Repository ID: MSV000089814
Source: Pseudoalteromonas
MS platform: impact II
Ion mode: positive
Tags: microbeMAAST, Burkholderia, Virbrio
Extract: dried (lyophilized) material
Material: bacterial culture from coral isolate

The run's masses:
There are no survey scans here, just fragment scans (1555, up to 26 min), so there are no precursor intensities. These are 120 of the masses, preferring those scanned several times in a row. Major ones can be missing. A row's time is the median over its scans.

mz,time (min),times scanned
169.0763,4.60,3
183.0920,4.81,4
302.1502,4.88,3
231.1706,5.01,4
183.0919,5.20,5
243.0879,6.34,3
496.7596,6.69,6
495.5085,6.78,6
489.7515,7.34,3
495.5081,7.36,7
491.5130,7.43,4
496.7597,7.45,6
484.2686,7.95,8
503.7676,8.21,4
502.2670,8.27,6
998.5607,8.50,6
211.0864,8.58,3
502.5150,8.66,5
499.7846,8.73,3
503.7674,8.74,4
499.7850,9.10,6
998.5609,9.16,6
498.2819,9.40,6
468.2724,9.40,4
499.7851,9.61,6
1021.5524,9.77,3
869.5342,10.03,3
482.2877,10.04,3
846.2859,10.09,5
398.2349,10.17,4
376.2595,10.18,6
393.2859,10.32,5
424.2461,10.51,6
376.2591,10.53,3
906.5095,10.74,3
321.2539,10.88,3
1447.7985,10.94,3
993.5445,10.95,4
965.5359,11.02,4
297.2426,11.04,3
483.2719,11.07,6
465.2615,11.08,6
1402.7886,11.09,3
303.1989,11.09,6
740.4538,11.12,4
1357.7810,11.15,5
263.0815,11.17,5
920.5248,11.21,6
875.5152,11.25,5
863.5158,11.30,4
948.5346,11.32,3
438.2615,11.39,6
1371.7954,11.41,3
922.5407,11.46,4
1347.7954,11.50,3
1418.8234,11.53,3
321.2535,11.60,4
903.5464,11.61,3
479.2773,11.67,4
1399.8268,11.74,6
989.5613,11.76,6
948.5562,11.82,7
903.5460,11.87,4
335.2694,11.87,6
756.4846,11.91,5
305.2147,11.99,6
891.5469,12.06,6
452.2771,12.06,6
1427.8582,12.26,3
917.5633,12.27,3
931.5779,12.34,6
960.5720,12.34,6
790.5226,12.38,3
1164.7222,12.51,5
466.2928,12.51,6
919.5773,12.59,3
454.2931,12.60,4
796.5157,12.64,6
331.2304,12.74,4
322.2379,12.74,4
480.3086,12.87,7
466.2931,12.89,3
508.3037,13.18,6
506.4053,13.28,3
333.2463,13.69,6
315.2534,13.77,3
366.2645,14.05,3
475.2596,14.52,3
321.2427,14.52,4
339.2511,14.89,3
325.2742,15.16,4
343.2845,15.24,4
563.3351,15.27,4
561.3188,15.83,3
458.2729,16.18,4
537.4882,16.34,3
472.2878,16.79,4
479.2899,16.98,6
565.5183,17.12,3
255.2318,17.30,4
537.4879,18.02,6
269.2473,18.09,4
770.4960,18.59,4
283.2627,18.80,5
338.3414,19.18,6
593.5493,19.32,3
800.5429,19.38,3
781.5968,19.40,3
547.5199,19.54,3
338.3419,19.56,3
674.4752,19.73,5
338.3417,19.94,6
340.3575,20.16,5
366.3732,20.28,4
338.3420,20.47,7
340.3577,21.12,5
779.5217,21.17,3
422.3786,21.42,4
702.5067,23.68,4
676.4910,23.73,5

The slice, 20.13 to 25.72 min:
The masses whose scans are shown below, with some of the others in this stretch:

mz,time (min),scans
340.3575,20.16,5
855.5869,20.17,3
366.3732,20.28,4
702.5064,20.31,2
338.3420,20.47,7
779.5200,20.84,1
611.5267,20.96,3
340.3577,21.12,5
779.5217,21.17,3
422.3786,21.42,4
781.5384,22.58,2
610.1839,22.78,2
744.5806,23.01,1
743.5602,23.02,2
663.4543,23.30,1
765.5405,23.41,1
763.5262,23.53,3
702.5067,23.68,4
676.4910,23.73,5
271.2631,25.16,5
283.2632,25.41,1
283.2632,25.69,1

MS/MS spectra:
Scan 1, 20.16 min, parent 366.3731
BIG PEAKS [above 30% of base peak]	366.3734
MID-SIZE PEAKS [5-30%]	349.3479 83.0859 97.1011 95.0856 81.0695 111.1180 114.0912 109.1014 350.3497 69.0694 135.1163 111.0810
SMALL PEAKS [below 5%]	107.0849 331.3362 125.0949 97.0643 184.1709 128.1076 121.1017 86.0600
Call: Ion C24H48NO+, likely [M+H]+ of C24H47NO; structure open. Likely class: Fatty Acyls.
Fragment ions: 69.0694 C5H9+; 81.0695 C6H9+; 83.0859 C6H11+; 86.0600 C4H8NO+; 95.0856 C7H11+; 97.0643 C6H9O+; 97.1011 C7H13+; 107.0849 C8H11+; 109.1014 C8H13+; 111.0810 C7H11O+; 114.0912 C6H12NO+; 121.1017 C9H13+; 128.1076 C7H14NO+; 135.1163 C10H15+; 331.3362 C24H43+ (loss of H2O + NH3); 349.3479 C24H45O+ (loss of NH3); 366.3734 C24H48NO+ precursor

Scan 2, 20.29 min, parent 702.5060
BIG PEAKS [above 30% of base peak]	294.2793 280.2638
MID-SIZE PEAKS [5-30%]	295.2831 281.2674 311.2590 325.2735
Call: [M+H]+ of C38H72NO8P; a weak lead is CCCCCCC=CCCCCCCCC(=O)OCC(O)COP(=O)(O)OCCNC(=O)CCCCCCCC=CCCCCCCC or something close to it. Likely class: Glycerophospholipids.
Candidates for C38H72NO8P [M+H]+, with the chance of each: CCCCCCC=CCCCCCCCC(=O)OCC(O)COP(=O)(O)OCCNC(=O)CCCCCCCC=CCCCCCCC: 36%; CCCCCCC=CCCCCCCCC(=O)NCCOP(=O)(O)OCC(O)COC(=O)CCCCCCCC=CCCCCCCC: 23%; not listed: 41%
Fragment ions: 280.2638 C18H34NO+; 294.2793 C19H36NO+; 311.2590 C19H35O3+; 325.2735 C20H37O3+

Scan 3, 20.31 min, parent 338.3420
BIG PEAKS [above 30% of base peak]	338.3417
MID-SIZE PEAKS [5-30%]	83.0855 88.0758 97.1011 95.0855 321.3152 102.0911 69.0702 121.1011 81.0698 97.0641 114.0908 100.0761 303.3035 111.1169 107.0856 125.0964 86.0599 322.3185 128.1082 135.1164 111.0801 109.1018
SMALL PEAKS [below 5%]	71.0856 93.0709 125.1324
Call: C22H43NO, [M+H]+: FA 22:1 amide or an isomer (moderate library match). (fatty acid amide).
Fragment ions: 69.0702 C5H9+; 71.0856 C5H11+; 81.0698 C6H9+; 83.0855 C6H11+; 86.0599 C4H8NO+; 95.0855 C7H11+; 97.0641 C6H9O+; 97.1011 C7H13+; 100.0761 C5H10NO+; 107.0856 C8H11+; 109.1018 C8H13+; 111.0801 C7H11O+; 111.1169 C8H15+; 114.0908 C6H12NO+; 121.1011 C9H13+; 125.0964 C8H13O+; 125.1324 C9H17+; 135.1164 C10H15+; 303.3035 C22H39+ (loss of H2O + NH3); 321.3152 C22H41O+ (loss of NH3); 338.3417 C22H44NO+ precursor

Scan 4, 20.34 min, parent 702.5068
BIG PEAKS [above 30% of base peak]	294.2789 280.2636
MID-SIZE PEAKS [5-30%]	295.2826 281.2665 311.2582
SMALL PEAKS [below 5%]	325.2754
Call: [M+H]+ of C38H72NO8P; a weak lead is CCCCCCC=CCCCCCCCC(=O)OCC(O)COP(=O)(O)OCCNC(=O)CCCCCCCC=CCCCCCCC or something close to it. Likely class: Glycerophospholipids.
Candidates for C38H72NO8P [M+H]+, with the chance of each: CCCCCCC=CCCCCCCCC(=O)OCC(O)COP(=O)(O)OCCNC(=O)CCCCCCCC=CCCCCCCC: 36%; CCCCCCC=CCCCCCCCC(=O)NCCOP(=O)(O)OCC(O)COC(=O)CCCCCCCC=CCCCCCCC: 23%; not listed: 41%
Fragment ions: 280.2636 C18H34NO+; 294.2789 C19H36NO+; 311.2582 C19H35O3+

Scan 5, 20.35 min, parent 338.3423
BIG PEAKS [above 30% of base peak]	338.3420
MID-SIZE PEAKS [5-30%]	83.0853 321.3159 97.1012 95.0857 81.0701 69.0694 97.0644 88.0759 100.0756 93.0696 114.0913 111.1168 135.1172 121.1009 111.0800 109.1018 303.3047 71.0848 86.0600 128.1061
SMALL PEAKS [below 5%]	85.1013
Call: Ion C22H44NO+, likely [M+H]+ of C22H43NO; structure open. Likely class: Fatty Acyls.
Fragment ions: 69.0694 C5H9+; 71.0848 C5H11+; 81.0701 C6H9+; 83.0853 C6H11+; 85.1013 C6H13+; 86.0600 C4H8NO+; 88.0759 C4H10NO+; 93.0696 C7H9+; 95.0857 C7H11+; 97.0644 C6H9O+; 97.1012 C7H13+; 100.0756 C5H10NO+; 109.1018 C8H13+; 111.0800 C7H11O+; 111.1168 C8H15+; 114.0913 C6H12NO+; 121.1009 C9H13+; 128.1061 C7H14NO+; 135.1172 C10H15+; 303.3047 C22H39+ (loss of H2O + NH3); 321.3159 C22H41O+ (loss of NH3); 338.3420 C22H44NO+ precursor

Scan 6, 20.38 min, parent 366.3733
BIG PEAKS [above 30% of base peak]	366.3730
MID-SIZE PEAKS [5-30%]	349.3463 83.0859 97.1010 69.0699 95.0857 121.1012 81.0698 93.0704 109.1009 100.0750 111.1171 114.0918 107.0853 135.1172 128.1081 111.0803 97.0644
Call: Ion C24H48NO+, likely [M+H]+ of C24H47NO; structure open. Likely class: Fatty Acyls.
Fragment ions: 69.0699 C5H9+; 81.0698 C6H9+; 83.0859 C6H11+; 93.0704 C7H9+; 95.0857 C7H11+; 97.0644 C6H9O+; 97.1010 C7H13+; 100.0750 C5H10NO+; 107.0853 C8H11+; 109.1009 C8H13+; 111.0803 C7H11O+; 111.1171 C8H15+; 114.0918 C6H12NO+; 121.1012 C9H13+; 135.1172 C10H15+; 349.3463 C24H45O+ (loss of NH3); 366.3730 C24H48NO+ precursor

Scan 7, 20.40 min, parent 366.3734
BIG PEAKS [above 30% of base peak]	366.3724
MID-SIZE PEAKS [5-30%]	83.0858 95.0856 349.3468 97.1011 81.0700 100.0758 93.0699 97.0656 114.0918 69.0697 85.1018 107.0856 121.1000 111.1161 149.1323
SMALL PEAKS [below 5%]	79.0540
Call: Ion C24H48NO+, likely [M+H]+ of C24H47NO; structure open. Likely class: Fatty Acyls.
Fragment ions: 69.0697 C5H9+; 79.0540 C6H7+; 81.0700 C6H9+; 83.0858 C6H11+; 85.1018 C6H13+; 93.0699 C7H9+; 95.0856 C7H11+; 97.0656 C6H9O+; 97.1011 C7H13+; 100.0758 C5H10NO+; 107.0856 C8H11+; 111.1161 C8H15+; 114.0918 C6H12NO+; 149.1323 C11H17+; 349.3468 C24H45O+ (loss of NH3); 366.3724 C24H48NO+ precursor

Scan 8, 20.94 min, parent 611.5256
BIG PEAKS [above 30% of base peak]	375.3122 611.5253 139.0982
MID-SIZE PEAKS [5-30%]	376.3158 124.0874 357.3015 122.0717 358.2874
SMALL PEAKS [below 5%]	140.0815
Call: Ion C36H69N2O5+, likely [M+H]+ of C36H68N2O5; structure open. What was isolated is the M+2 isotope of that ion.

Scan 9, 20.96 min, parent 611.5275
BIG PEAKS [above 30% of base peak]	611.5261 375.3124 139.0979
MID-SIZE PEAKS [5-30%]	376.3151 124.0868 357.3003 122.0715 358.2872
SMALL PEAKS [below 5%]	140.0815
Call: Ion C36H69N2O5+, likely [M+H]+ of C36H68N2O5; structure open. Likely class: Carboxylic acids and derivatives. What was isolated is the M+2 isotope of that ion.

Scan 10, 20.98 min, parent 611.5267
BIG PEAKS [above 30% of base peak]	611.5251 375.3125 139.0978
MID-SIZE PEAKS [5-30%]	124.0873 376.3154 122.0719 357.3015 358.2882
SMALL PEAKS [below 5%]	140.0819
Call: Ion C36H69N2O5+, likely [M+H]+ of C36H68N2O5; structure open. Likely class: Carboxylic acids and derivatives. What was isolated is the M+2 isotope of that ion.

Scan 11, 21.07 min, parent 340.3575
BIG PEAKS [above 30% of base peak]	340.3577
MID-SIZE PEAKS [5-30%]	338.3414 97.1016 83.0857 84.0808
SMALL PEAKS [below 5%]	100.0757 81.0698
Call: Composition C22H46NO+; not identified further.
Candidates for C22H45NO [M+H]+, with the chance of each: Docosanamide, CCCCCCCCCCCCCCCCCCCCCC(N)=O: 16%; not listed: 84%
Fragment ions: 81.0698 C6H9+; 83.0857 C6H11+; 84.0808 C5H10N+; 97.1016 C7H13+; 100.0757 C5H10NO+; 340.3577 C22H46NO+ precursor

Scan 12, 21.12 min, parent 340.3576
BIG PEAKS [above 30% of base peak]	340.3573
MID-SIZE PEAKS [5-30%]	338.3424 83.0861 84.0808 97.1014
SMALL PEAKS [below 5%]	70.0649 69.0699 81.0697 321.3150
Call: Ion C22H46NO+, likely [M+H]+ of C22H45NO; structure open.
Candidates for C22H45NO [M+H]+, with the chance of each: Docosanamide, CCCCCCCCCCCCCCCCCCCCCC(N)=O: 13%; 3-(nonadec-1-enylamino)propan-1-ol, CCCCCCCCCCCCCCCCCC=CNCCCO: 4%; 2-(icos-1-enylamino)ethanol, CCCCCCCCCCCCCCCCCCC=CNCCO: 3%; not listed: 80%
Fragment ions: 69.0699 C5H9+; 70.0649 C4H8N+; 81.0697 C6H9+; 83.0861 C6H11+; 84.0808 C5H10N+; 97.1014 C7H13+; 340.3573 C22H46NO+ precursor

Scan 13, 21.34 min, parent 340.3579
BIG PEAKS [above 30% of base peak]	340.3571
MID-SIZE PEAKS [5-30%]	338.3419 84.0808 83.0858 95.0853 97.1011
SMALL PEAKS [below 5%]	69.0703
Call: Composition C22H46NO+; not identified further.
Candidates for C22H45NO [M+H]+, with the chance of each: Docosanamide, CCCCCCCCCCCCCCCCCCCCCC(N)=O: 25%; not listed: 75%
Fragment ions: 69.0703 C5H9+; 83.0858 C6H11+; 84.0808 C5H10N+; 95.0853 C7H11+; 97.1011 C7H13+; 340.3571 C22H46NO+ precursor

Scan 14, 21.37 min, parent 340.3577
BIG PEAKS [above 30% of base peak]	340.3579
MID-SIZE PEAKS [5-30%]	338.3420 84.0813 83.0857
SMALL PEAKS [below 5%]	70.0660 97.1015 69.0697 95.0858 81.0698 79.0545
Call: Tentative composition C22H46NO+.
Candidates for C22H45NO [M+H]+, with the chance of each: Docosanamide, CCCCCCCCCCCCCCCCCCCCCC(N)=O: 38%; 1-aminodocos-3-en-2-ol, CCCCCCCCCCCCCCCCCCC=CC(O)CN: 4%; not listed: 58%
Fragment ions: 69.0697 C5H9+; 70.0660 C4H8N+; 79.0545 C6H7+; 81.0698 C6H9+; 83.0857 C6H11+; 84.0813 C5H10N+; 95.0858 C7H11+; 97.1015 C7H13+; 340.3579 C22H46NO+ precursor

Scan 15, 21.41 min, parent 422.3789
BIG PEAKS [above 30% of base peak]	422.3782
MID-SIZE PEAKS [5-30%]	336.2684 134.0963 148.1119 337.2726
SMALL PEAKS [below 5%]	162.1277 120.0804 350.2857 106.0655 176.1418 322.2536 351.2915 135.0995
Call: Ion C30H48N+, likely [M+H]+ of C30H47N; structure open. Likely class: Benzene and substituted derivatives.
Fragment ions: 106.0655 C7H8N+; 120.0804 C8H10N+; 134.0963 C9H12N+; 148.1119 C10H14N+; 162.1277 C11H16N+; 322.2536 C23H32N+; 336.2684 C24H34N+ (loss of C6H14); 350.2857 C25H36N+ (loss of C5H12); 422.3782 C30H48N+ precursor

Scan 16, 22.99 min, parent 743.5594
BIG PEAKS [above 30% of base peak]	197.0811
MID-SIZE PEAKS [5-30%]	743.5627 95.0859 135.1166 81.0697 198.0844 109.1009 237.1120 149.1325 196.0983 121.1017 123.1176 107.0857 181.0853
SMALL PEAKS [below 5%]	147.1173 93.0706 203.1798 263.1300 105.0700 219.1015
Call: Tentative composition C49H75O5+. Another ion of the same compound would help confirm this.
Fragment ions: 81.0697 C6H9+; 93.0706 C7H9+; 95.0859 C7H11+; 105.0700 C8H9+; 107.0857 C8H11+; 109.1009 C8H13+; 121.1017 C9H13+; 123.1176 C9H15+; 135.1166 C10H15+; 147.1173 C11H15+; 149.1325 C11H17+; 181.0853 C10H13O3+; 197.0811 C10H13O4+; 203.1798 C15H23+; 219.1015 C13H15O3+; 237.1120 C13H17O4+; 743.5627 C49H75O5+ precursor

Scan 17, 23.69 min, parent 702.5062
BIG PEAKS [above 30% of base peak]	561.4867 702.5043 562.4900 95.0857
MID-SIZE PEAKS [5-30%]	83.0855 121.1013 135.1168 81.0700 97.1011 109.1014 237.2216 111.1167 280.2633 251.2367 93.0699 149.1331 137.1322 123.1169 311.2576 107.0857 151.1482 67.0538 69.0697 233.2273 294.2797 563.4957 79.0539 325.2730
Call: [M+H]+ of PE 33:2, C38H72NO8P (rule-based lipid annotation).
Fragment ions: 67.0538 C5H7+; 69.0697 C5H9+; 79.0539 C6H7+; 81.0700 C6H9+; 83.0855 C6H11+; 93.0699 C7H9+; 95.0857 C7H11+; 97.1011 C7H13+; 107.0857 C8H11+; 109.1014 C8H13+; 111.1167 C8H15+; 121.1013 C9H13+; 123.1169 C9H15+; 135.1168 C10H15+; 137.1322 C10H17+; 149.1331 C11H17+; 151.1482 C11H19+; 233.2273 C17H29+; 237.2216 C16H29O+; 251.2367 C17H31O+; 280.2633 C18H34NO+; 294.2797 C19H36NO+; 311.2576 C19H35O3+; 325.2730 C20H37O3+; 561.4867 C36H65O4+; 702.5043 C38H73NO8P+ precursor

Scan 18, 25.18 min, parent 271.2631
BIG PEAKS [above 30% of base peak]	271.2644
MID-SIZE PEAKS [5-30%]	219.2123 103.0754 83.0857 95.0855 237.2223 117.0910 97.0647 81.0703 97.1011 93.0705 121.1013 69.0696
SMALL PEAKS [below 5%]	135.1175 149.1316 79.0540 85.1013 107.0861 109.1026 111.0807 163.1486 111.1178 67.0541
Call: Ion C17H35O2+, likely [M+H]+ of C17H34O2; structure open.
Fragment ions: 67.0541 C5H7+; 69.0696 C5H9+; 79.0540 C6H7+; 81.0703 C6H9+; 83.0857 C6H11+; 85.1013 C6H13+; 93.0705 C7H9+; 95.0855 C7H11+; 97.0647 C6H9O+; 97.1011 C7H13+; 103.0754 C5H11O2+; 107.0861 C8H11+; 111.0807 C7H11O+; 111.1178 C8H15+; 117.0910 C6H13O2+; 121.1013 C9H13+; 135.1175 C10H15+; 149.1316 C11H17+; 237.2223 C16H29O+; 271.2644 C17H35O2+ precursor

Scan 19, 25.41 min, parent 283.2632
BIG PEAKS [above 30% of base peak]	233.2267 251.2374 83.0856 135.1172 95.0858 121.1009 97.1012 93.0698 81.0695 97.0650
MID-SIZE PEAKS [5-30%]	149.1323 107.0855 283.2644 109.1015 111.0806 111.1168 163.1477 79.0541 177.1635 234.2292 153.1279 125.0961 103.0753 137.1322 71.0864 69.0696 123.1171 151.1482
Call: Composition C18H35O2+; not identified further. Likely class: Fatty Acyls.
Fragment ions: 69.0696 C5H9+; 71.0864 C5H11+; 79.0541 C6H7+; 81.0695 C6H9+; 83.0856 C6H11+; 93.0698 C7H9+; 95.0858 C7H11+; 97.0650 C6H9O+; 97.1012 C7H13+; 103.0753 C5H11O2+; 107.0855 C8H11+; 109.1015 C8H13+; 111.0806 C7H11O+; 111.1168 C8H15+; 121.1009 C9H13+; 123.1171 C9H15+; 125.0961 C8H13O+; 135.1172 C10H15+; 137.1322 C10H17+; 149.1323 C11H17+; 151.1482 C11H19+; 153.1279 C10H17O+; 233.2267 C17H29+; 251.2374 C17H31O+ (loss of CH4O); 283.2644 C18H35O2+ precursor

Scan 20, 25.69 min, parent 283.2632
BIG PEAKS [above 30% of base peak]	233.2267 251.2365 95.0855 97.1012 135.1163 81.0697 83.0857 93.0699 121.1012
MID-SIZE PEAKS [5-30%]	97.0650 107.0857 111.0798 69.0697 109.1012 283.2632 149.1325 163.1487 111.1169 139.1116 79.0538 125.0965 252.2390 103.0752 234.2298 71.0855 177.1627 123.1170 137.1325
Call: Composition C18H35O2+; not identified further. Likely class: Fatty Acyls.
Fragment ions: 69.0697 C5H9+; 71.0855 C5H11+; 79.0538 C6H7+; 81.0697 C6H9+; 83.0857 C6H11+; 93.0699 C7H9+; 95.0855 C7H11+; 97.0650 C6H9O+; 97.1012 C7H13+; 103.0752 C5H11O2+; 107.0857 C8H11+; 109.1012 C8H13+; 111.0798 C7H11O+; 111.1169 C8H15+; 121.1012 C9H13+; 123.1170 C9H15+; 125.0965 C8H13O+; 135.1163 C10H15+; 137.1325 C10H17+; 139.1116 C9H15O+; 149.1325 C11H17+; 233.2267 C17H29+; 251.2365 C17H31O+ (loss of CH4O); 283.2632 C18H35O2+ precursor

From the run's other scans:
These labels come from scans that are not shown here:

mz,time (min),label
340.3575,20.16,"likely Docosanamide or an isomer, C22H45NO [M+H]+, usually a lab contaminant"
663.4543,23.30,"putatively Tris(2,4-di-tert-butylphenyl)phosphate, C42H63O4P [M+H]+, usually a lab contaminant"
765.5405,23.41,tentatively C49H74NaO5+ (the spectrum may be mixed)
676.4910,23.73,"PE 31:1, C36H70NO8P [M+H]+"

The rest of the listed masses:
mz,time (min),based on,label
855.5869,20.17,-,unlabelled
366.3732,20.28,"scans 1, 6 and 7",probably C24H47NO [M+H]+
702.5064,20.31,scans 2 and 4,"tentatively CCCCCCC=CCCCCCCCC(=O)OCC(O)COP(=O)(O)OCCNC(=O)CCCCCCCC=CCCCCCCC or an isomer, C38H72NO8P [M+H]+"
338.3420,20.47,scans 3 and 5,"tentatively FA 22:1 amide or an isomer, C22H43NO [M+H]+, usually a lab contaminant"
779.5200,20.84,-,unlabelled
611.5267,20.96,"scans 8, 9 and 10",perhaps an isotope peak of C36H69N2O5+
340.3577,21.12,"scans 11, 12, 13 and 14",probably C22H45NO [M+H]+
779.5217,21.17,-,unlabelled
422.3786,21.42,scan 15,probably C30H47N [M+H]+
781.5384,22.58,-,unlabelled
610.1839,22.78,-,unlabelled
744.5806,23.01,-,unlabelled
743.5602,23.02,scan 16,tentatively C49H75O5+
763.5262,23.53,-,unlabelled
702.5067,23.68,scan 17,"PE 33:2, C38H72NO8P [M+H]+"
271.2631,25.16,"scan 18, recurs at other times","probably C17H34O2 [M+H]+ (perhaps background, or a peak's tail)"
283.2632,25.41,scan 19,C18H35O2+
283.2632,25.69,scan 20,C18H35O2+